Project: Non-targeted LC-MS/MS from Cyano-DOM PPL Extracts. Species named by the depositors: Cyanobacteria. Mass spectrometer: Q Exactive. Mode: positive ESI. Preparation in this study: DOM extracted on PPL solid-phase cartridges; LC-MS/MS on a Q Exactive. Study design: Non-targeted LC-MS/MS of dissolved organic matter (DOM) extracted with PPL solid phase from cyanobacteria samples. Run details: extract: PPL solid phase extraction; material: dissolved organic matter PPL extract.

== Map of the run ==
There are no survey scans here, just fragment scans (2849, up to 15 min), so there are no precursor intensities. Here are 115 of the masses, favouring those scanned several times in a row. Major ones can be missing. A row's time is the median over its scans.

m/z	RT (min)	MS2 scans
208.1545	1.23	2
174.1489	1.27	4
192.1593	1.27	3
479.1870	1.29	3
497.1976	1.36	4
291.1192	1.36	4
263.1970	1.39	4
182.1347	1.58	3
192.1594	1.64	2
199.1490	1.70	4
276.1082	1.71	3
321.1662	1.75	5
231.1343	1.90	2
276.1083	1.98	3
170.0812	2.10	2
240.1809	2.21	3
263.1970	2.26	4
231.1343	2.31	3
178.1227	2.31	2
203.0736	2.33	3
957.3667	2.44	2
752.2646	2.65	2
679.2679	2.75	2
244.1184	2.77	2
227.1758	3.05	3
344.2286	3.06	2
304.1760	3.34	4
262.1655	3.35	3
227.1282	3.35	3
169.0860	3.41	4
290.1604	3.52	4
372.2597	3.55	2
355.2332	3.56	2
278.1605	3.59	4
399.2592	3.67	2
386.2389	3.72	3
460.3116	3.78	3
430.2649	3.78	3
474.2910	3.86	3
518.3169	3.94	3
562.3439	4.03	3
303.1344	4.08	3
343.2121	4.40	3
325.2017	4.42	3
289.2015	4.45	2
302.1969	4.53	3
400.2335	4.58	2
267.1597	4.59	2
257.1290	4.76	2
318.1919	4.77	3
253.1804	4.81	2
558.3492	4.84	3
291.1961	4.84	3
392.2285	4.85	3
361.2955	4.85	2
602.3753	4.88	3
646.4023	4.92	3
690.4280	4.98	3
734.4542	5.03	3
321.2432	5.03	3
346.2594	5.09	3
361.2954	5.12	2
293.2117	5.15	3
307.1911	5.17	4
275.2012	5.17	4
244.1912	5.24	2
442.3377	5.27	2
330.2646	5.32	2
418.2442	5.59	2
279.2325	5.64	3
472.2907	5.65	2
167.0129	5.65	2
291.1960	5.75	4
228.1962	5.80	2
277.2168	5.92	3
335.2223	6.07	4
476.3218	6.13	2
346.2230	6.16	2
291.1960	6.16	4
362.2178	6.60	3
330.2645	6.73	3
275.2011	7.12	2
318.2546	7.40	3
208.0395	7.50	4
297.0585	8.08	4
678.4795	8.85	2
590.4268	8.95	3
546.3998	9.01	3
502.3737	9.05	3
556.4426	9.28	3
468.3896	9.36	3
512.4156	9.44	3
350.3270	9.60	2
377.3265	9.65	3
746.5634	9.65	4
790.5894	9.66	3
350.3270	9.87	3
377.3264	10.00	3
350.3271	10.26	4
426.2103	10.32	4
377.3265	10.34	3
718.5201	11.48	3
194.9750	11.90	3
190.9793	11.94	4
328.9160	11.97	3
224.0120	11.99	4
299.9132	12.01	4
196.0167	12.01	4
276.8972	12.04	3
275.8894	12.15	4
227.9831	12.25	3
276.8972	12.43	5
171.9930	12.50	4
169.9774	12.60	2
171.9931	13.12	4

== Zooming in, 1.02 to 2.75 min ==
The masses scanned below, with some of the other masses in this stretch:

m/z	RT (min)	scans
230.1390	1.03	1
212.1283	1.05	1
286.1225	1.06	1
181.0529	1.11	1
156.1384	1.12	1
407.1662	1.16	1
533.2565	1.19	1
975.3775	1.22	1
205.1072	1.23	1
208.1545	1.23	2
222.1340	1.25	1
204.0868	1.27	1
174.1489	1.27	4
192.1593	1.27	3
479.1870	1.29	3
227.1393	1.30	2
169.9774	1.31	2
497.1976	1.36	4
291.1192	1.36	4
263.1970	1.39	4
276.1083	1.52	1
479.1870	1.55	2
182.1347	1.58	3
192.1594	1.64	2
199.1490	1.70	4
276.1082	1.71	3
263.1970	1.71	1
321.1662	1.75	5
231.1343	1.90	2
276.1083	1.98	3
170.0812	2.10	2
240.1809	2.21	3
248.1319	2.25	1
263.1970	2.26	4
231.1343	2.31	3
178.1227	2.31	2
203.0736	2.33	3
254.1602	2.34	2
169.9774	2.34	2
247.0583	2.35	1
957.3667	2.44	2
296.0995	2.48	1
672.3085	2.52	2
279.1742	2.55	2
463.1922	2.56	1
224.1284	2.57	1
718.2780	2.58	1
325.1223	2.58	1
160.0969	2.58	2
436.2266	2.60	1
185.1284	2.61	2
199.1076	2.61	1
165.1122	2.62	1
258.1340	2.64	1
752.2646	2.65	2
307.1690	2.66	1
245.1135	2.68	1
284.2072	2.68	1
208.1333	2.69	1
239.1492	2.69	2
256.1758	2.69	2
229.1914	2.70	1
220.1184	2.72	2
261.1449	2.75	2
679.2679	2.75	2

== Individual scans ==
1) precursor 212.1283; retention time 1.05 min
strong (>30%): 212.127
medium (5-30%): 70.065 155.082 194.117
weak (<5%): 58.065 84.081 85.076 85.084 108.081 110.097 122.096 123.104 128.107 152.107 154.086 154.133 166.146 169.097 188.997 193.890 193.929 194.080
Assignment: Composition C11H18NO3+; not identified further.
Annotated peaks:
  212.127 precursor
  194.117 C11H16NO2+ (loss of H2O)
  154.086 C8H12NO2+ (loss of C3H6O)
  152.107 C9H14NO+ (loss of C2H4O2)
  128.107 C7H14NO+ (loss of C4H4O2)
  122.096 C8H12N+ (loss of C3H6O3)
  110.097 C7H12N+
  108.081 C7H10N+
  84.081 C5H10N+
  70.065 C4H8N+
  58.065 C3H8N+

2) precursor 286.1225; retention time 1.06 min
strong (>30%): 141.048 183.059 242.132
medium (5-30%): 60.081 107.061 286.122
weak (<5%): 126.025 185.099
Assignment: Best ion formula, uncertain: C12H20N3O3S+.
Annotated peaks:
  286.122 precursor
  242.132 C11H20N3OS+ (loss of CO2)
  183.059 C8H11N2OS+
  141.048 C6H9N2S+
  107.061 C6H7N2+
  60.081 C3H10N+

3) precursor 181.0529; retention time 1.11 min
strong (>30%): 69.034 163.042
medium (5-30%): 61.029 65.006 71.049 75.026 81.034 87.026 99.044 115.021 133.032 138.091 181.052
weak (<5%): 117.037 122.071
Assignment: Composition C6H13O4S+; not identified further.
Annotated peaks:
  181.052 precursor
  163.042 C6H11O3S+ (loss of H2O)
  133.032 C5H9O2S+ (loss of CH4O2)
  117.037 C5H9OS+ (loss of CH2O2 + H2O)
  115.021 C5H7OS+
  99.044 C5H7O2+
  87.026 C4H7S+ (loss of C2H6O4)
  81.034 C5H5O+
  75.026 C3H7S+
  71.049 C4H7O+
  69.034 C4H5O+
  65.006 CH5OS+
  61.029 C2H5O2+

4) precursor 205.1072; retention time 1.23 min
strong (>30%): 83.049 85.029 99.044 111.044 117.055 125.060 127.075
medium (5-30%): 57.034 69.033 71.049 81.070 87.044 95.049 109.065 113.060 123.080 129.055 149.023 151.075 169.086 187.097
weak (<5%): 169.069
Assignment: Composition C9H17O5+; not identified further.
Annotated peaks:
  187.097 C9H15O4+ (loss of H2O)
  169.086 C9H13O3+ (loss of 2 H2O)
  151.075 C9H11O2+ (loss of 3 H2O)
  129.055 C6H9O3+ (loss of C3H8O2)
  127.075 C7H11O2+ (loss of C2H6O3)
  125.060 C7H9O2+
  123.080 C8H11O+
  117.055 C5H9O3+ (loss of C4H8O2)
  113.060 C6H9O2+ (loss of C3H8O3)
  111.044 C6H7O2+
  109.065 C7H9O+
  99.044 C5H7O2+
  95.049 C6H7O+
  87.044 C4H7O2+
  85.029 C4H5O2+
  83.049 C5H7O+
  81.070 C6H9+
  71.049 C4H7O+
  69.033 C4H5O+
  57.034 C3H5O+

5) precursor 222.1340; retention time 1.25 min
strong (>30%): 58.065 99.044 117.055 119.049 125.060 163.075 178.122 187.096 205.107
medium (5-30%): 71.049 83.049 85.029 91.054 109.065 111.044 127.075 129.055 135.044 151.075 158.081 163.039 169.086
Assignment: Composition C9H20NO5+; not identified further.
Annotated peaks:
  205.107 C9H17O5+ (loss of NH3)
  187.096 C9H15O4+ (loss of H2O + NH3)
  169.086 C9H13O3+ (loss of 2 H2O + NH3)
  158.081 C7H12NO3+
  151.075 C9H11O2+
  129.055 C6H9O3+
  127.075 C7H11O2+
  125.060 C7H9O2+
  119.049 C8H7O+
  117.055 C5H9O3+
  111.044 C6H7O2+
  109.065 C7H9O+
  99.044 C5H7O2+
  91.054 C7H7+
  85.029 C4H5O2+
  83.049 C5H7O+
  71.049 C4H7O+

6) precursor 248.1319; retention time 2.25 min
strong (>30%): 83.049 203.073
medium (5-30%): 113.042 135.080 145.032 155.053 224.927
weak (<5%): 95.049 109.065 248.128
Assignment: Best ion formula, uncertain: C11H22NO3S+.
Annotated peaks:
  203.073 C9H15O3S+ (loss of C2H7N)
  155.053 C8H11OS+
  145.032 C6H9O2S+
  135.080 C9H11O+
  113.042 C6H9S+
  109.065 C7H9O+
  95.049 C6H7O+
  83.049 C5H7O+

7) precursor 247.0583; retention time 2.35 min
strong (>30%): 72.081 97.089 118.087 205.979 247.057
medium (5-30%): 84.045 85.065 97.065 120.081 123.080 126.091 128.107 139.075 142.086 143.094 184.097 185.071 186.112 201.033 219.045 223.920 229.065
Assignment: Low-mass fragments fit 123.080 C8H11O+, 118.087 C5H12NO2+, 97.065 C6H9O+, 85.065 C5H9O+, 84.045 C4H6NO+, 72.081 C4H10N+. Often a marker: 84.045 (glutamate or glutamine fragment); isomers are possible.

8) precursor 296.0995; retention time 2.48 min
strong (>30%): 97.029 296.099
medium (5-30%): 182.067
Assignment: Low-mass fragments fit 97.029 C5H5O2+.

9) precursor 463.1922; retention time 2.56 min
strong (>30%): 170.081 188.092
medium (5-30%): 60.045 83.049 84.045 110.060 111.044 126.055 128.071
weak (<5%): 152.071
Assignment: Best ion formula, uncertain: C19H31N2O11+.
Annotated peaks:
  188.092 C8H14NO4+
  170.081 C8H12NO3+
  152.071 C8H10NO2+
  128.071 C6H10NO2+
  126.055 C6H8NO2+
  111.044 C6H7O2+
  110.060 C6H8NO+
  84.045 C4H6NO+
  83.049 C5H7O+
  60.045 C2H6NO+

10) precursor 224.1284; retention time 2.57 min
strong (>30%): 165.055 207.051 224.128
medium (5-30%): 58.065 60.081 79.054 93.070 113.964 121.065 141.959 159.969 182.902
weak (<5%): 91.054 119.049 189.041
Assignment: Best ion formula, uncertain: C12H18NO3+.

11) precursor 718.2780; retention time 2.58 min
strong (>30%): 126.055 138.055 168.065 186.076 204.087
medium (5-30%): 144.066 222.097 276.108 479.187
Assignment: Likely formula C28H47NO20 ([M+H]+, ion C28H48NO20+).
Annotated peaks:
  276.108 C11H18NO7+
  222.097 C8H16NO6+
  204.087 C8H14NO5+
  186.076 C8H12NO4+
  168.065 C8H10NO3+
  144.066 C6H10NO3+
  138.055 C7H8NO2+
  126.055 C6H8NO2+

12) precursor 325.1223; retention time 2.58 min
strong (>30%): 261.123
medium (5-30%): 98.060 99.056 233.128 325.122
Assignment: Likely formula C15H20N2O4S ([M+H]+, ion C15H21N2O4S+).
Annotated peaks:
  325.122 precursor
  261.123 C14H17N2O3+ (loss of CH4OS)
  233.128 C13H17N2O2+ (loss of C2H4O2S)
  99.056 C4H7N2O+
  98.060 C5H8NO+

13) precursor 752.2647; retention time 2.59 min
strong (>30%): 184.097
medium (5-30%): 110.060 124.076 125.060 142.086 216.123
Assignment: Low-mass fragments fit 142.086 C7H12NO2+, 125.060 C7H9O2+, 124.076 C7H10NO+, 110.060 C6H8NO+. Formula candidates: C31H46NO20+ 0.12.

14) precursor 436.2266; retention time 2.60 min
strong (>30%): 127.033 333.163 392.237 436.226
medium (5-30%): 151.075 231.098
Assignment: Losses from the precursor: CO2 to 392.237. Formula candidates: C22H34N3O4S+ 0.17.

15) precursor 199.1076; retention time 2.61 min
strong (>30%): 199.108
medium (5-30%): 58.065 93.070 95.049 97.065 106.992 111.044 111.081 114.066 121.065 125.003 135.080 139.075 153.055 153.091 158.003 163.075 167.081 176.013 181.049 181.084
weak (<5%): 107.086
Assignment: Best ion formula, uncertain: C9H15N2O3+. A better scan would help confirm this.
Structure candidates for C9H14N2O3 [M+H]+, most likely first:
  17% Metharbital, CCC1(CC)C(=O)NC(=O)N(C)C1=O
  83% not listed
Annotated peaks:
  199.108 precursor
  167.081 C8H11N2O2+ (loss of CH4O)
  153.055 C8H9O3+ (loss of CH6N2)
  139.075 C8H11O2+ (loss of CH4N2O)
  121.065 C8H9O+ (loss of CH6N2O2)
  111.081 C7H11O+ (loss of C2H4N2O2)
  111.044 C6H7O2+ (loss of C3H8N2O)
  107.086 C8H11+ (loss of CH4N2O3)
  97.065 C6H9O+
  95.049 C6H7O+
  93.070 C7H9+
  58.065 C3H8N+

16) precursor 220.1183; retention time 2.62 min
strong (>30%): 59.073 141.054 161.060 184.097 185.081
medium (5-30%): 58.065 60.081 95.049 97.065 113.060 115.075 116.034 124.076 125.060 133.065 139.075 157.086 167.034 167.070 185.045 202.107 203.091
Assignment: Likely formula C9H17NO5 ([M+H]+, ion C9H18NO5+).
Structure candidates for C9H17NO5 [M+H]+, most likely first:
  25% pantothenic acid, CC(C)(CO)C(O)C(=O)NCCC(=O)O
  75% not listed
Annotated peaks:
  203.091 C9H15O5+ (loss of NH3)
  202.107 C9H16NO4+ (loss of H2O)
  185.081 C9H13O4+ (loss of H2O + NH3)
  184.097 C9H14NO3+ (loss of 2 H2O)
  167.070 C9H11O3+ (loss of 2 H2O + NH3)
  157.086 C8H13O3+ (loss of CH5NO2)
  141.054 C7H9O3+
  139.075 C8H11O2+
  125.060 C7H9O2+
  124.076 C7H10NO+
  116.034 C4H6NO3+
  115.075 C6H11O2+
  113.060 C6H9O2+
  97.065 C6H9O+
  95.049 C6H7O+
  60.081 C3H10N+
  58.065 C3H8N+

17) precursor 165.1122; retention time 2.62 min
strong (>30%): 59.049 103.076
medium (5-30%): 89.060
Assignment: [M+H]+ of C7H16O4, probably Triethylene glycol monomethyl ether, COCCOCCOCCO.
Structure candidates for C7H16O4 [M+H]+, most likely first:
  75% Triethylene glycol monomethyl ether, COCCOCCOCCO
  25% not listed
Annotated peaks:
  103.076 C5H11O2+ from *CCOCCOC
  89.060 C4H9O2+ (loss of C3H8O2)
  59.049 C3H7O+

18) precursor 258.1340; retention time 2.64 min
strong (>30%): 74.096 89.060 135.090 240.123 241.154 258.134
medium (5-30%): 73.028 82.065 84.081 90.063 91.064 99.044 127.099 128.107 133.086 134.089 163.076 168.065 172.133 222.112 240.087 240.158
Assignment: Best ion formula, uncertain: C12H20NO5+.
Annotated peaks:
  258.134 precursor
  240.123 C12H18NO4+ (loss of H2O)
  222.112 C12H16NO3+ (loss of 2 H2O)
  172.133 C9H18NO2+ (loss of C3H2O3)
  168.065 C8H10NO3+ (loss of C4H10O2)
  163.076 C10H11O2+
  133.086 C6H13O3+
  128.107 C7H14NO+
  99.044 C5H7O2+
  89.060 C4H9O2+
  84.081 C5H10N+
  82.065 C5H8N+
  74.096 C4H12N+
  73.028 C3H5O2+

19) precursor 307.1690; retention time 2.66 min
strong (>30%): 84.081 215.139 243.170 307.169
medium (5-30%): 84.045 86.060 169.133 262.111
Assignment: Formula candidates: C13H27N2O4S+ 0.85. The first would be C13H26N2O4S as [M+H]+. If C13H27N2O4S+: fragment formulas: 262.111 C11H20NO4S+, 243.170 C12H23N2O3+, 215.139 C10H19N2O3+, 169.133 C9H17N2O+, 86.060 C4H8NO+, 84.081 C5H10N+, 84.045 C4H6NO+.

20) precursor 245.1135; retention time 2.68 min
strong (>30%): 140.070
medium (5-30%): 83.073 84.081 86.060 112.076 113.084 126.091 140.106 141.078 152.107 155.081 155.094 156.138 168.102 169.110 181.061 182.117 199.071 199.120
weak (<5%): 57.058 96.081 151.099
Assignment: Best ion formula, uncertain: C10H17N2O5+.
Annotated peaks:
  199.071 C8H11N2O4+ (loss of C2H6O)
  181.061 C8H9N2O3+
  168.102 C9H14NO2+ (loss of CH3NO3)
  155.081 C7H11N2O2+ (loss of C3H6O3)
  152.107 C9H14NO+ (loss of CH3NO4)
  140.106 C8H14NO+
  140.070 C7H10NO2+
  126.091 C7H12NO+
  112.076 C6H10NO+
  96.081 C6H10N+
  86.060 C4H8NO+
  84.081 C5H10N+

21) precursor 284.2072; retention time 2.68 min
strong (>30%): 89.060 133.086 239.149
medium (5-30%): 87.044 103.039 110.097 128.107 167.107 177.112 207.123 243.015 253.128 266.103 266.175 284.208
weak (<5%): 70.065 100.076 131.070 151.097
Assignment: [M+NH4]+ of C12H26O6; best candidate, uncertain: 3,6,9,12,15-Pentaoxaheptadecan-1-ol, CCOCCOCCOCCOCCOCCO. Likely class: Organooxygen compounds.
Structure candidates for C12H26O6 [M+NH4]+, most likely first:
  51% 3,6,9,12,15-Pentaoxaheptadecan-1-ol, CCOCCOCCOCCOCCOCCO
  49% not listed
Annotated peaks:
  284.208 precursor
  239.149 C10H23O6+ (loss of C2H7N)
  207.123 C9H19O5+
  167.107 C10H15O2+
  151.097 C6H15O4+
  133.086 C6H13O3+
  131.070 C6H11O3+
  103.039 C4H7O3+
  89.060 C4H9O2+
  87.044 C4H7O2+

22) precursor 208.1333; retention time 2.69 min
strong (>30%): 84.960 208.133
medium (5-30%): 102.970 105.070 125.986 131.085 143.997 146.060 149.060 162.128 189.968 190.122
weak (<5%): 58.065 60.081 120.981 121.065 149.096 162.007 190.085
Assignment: Composition C12H18NO2+; not identified further. A better scan would help confirm this.

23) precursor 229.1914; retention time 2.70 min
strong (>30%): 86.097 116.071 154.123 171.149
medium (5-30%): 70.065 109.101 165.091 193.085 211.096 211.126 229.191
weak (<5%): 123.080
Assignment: Tentatively CC(=O)CC(C)NCCCCCNC(C)=O or a related isomer (C12H24N2O2, [M+H]+).
Structure candidates for C12H24N2O2 [M+H]+, most likely first:
  27% CC(=O)CC(C)NCCCCCNC(C)=O
  73% not listed
Annotated peaks:
  229.191 precursor
  171.149 C9H19N2O+ (loss of C3H6O)
  154.123 C9H16NO+ (loss of C3H9NO)
  123.080 C8H11O+
  116.071 C5H10NO2+
  109.101 C8H13+
  86.097 C5H12N+
  70.065 C4H8N+

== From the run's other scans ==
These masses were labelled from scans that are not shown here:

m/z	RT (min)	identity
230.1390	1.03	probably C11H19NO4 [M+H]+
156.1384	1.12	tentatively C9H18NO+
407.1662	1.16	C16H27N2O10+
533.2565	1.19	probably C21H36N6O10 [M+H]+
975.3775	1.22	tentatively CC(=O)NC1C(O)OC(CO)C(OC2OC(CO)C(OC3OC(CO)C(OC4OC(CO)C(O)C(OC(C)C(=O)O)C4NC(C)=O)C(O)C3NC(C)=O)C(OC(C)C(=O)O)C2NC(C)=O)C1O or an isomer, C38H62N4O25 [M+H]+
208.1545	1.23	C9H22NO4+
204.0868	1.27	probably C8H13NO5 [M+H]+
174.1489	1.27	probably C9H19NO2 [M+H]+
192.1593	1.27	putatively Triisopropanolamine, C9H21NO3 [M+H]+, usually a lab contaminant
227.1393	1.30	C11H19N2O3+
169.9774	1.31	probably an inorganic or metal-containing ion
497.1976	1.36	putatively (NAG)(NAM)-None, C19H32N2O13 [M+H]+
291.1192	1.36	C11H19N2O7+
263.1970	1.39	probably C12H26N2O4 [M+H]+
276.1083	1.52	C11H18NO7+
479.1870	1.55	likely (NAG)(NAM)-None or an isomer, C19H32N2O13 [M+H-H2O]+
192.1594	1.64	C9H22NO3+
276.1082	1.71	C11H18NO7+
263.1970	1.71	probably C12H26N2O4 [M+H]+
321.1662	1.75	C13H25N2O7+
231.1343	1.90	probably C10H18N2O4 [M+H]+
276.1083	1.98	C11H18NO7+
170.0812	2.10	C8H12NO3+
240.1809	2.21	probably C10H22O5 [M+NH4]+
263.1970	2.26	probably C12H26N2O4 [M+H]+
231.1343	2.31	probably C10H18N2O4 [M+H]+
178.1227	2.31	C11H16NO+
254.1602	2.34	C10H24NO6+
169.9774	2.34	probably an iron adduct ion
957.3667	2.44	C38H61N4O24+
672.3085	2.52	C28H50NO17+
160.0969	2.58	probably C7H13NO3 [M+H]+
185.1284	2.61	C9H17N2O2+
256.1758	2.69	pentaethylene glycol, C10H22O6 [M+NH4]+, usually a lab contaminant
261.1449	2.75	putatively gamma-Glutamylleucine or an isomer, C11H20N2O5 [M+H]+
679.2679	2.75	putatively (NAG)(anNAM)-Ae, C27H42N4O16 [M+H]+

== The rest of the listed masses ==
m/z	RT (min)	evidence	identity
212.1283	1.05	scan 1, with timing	probably [M+H-H2O]+ of the molecule that gives 230.1390 (C11H19NO4)
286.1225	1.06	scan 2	tentatively C12H20N3O3S+
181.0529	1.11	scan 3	C6H13O4S+
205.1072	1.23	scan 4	C9H17O5+
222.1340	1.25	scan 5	C9H20NO5+
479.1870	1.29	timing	probably [M+H-H2O]+ of the molecule that gives 497.1976 (putatively (NAG)(NAM)-None)
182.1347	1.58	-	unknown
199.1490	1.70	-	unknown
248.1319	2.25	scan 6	tentatively C11H22NO3S+
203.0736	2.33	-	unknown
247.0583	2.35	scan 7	unknown
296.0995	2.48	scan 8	unknown
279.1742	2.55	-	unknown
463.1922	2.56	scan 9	tentatively C19H31N2O11+
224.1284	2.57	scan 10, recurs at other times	tentatively C12H18NO3+ (perhaps background, or a peak's tail)
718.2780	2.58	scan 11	probably C28H47NO20 [M+H]+
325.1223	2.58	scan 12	probably C15H20N2O4S [M+H]+
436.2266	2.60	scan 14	unknown
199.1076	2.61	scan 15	tentatively C9H15N2O3+
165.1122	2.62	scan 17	likely Triethylene glycol monomethyl ether, C7H16O4 [M+H]+, usually a lab contaminant
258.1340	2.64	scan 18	tentatively C12H20NO5+
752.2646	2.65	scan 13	unknown
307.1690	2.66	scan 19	unknown
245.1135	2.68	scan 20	tentatively C10H17N2O5+
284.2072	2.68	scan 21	tentatively 3,6,9,12,15-Pentaoxaheptadecan-1-ol, C12H26O6 [M+NH4]+, usually a lab contaminant
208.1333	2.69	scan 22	probably C12H18NO2+
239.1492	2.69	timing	probably [M+H]+ of the molecule that gives 256.1758 (pentaethylene glycol), usually a lab contaminant
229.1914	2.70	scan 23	tentatively CC(=O)CC(C)NCCCCCNC(C)=O or an isomer, C12H24N2O2 [M+H]+
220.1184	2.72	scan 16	probably C9H17NO5 [M+H]+

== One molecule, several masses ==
- At 1.03 min, 2 masses probably come from one molecule, C11H19NO4: 230.1390 [M+H]+ and 212.1283 [M+H-H2O]+.
- At 1.36 min, 2 masses probably come from one molecule, putatively (NAG)(NAM)-None (C19H32N2O13): 497.1976 [M+H]+ and 479.1870 [M+H-H2O]+.
- At 2.69 min, 2 masses probably come from one molecule, pentaethylene glycol (C10H22O6), usually a lab contaminant: 256.1758 [M+NH4]+ and 239.1492 [M+H]+.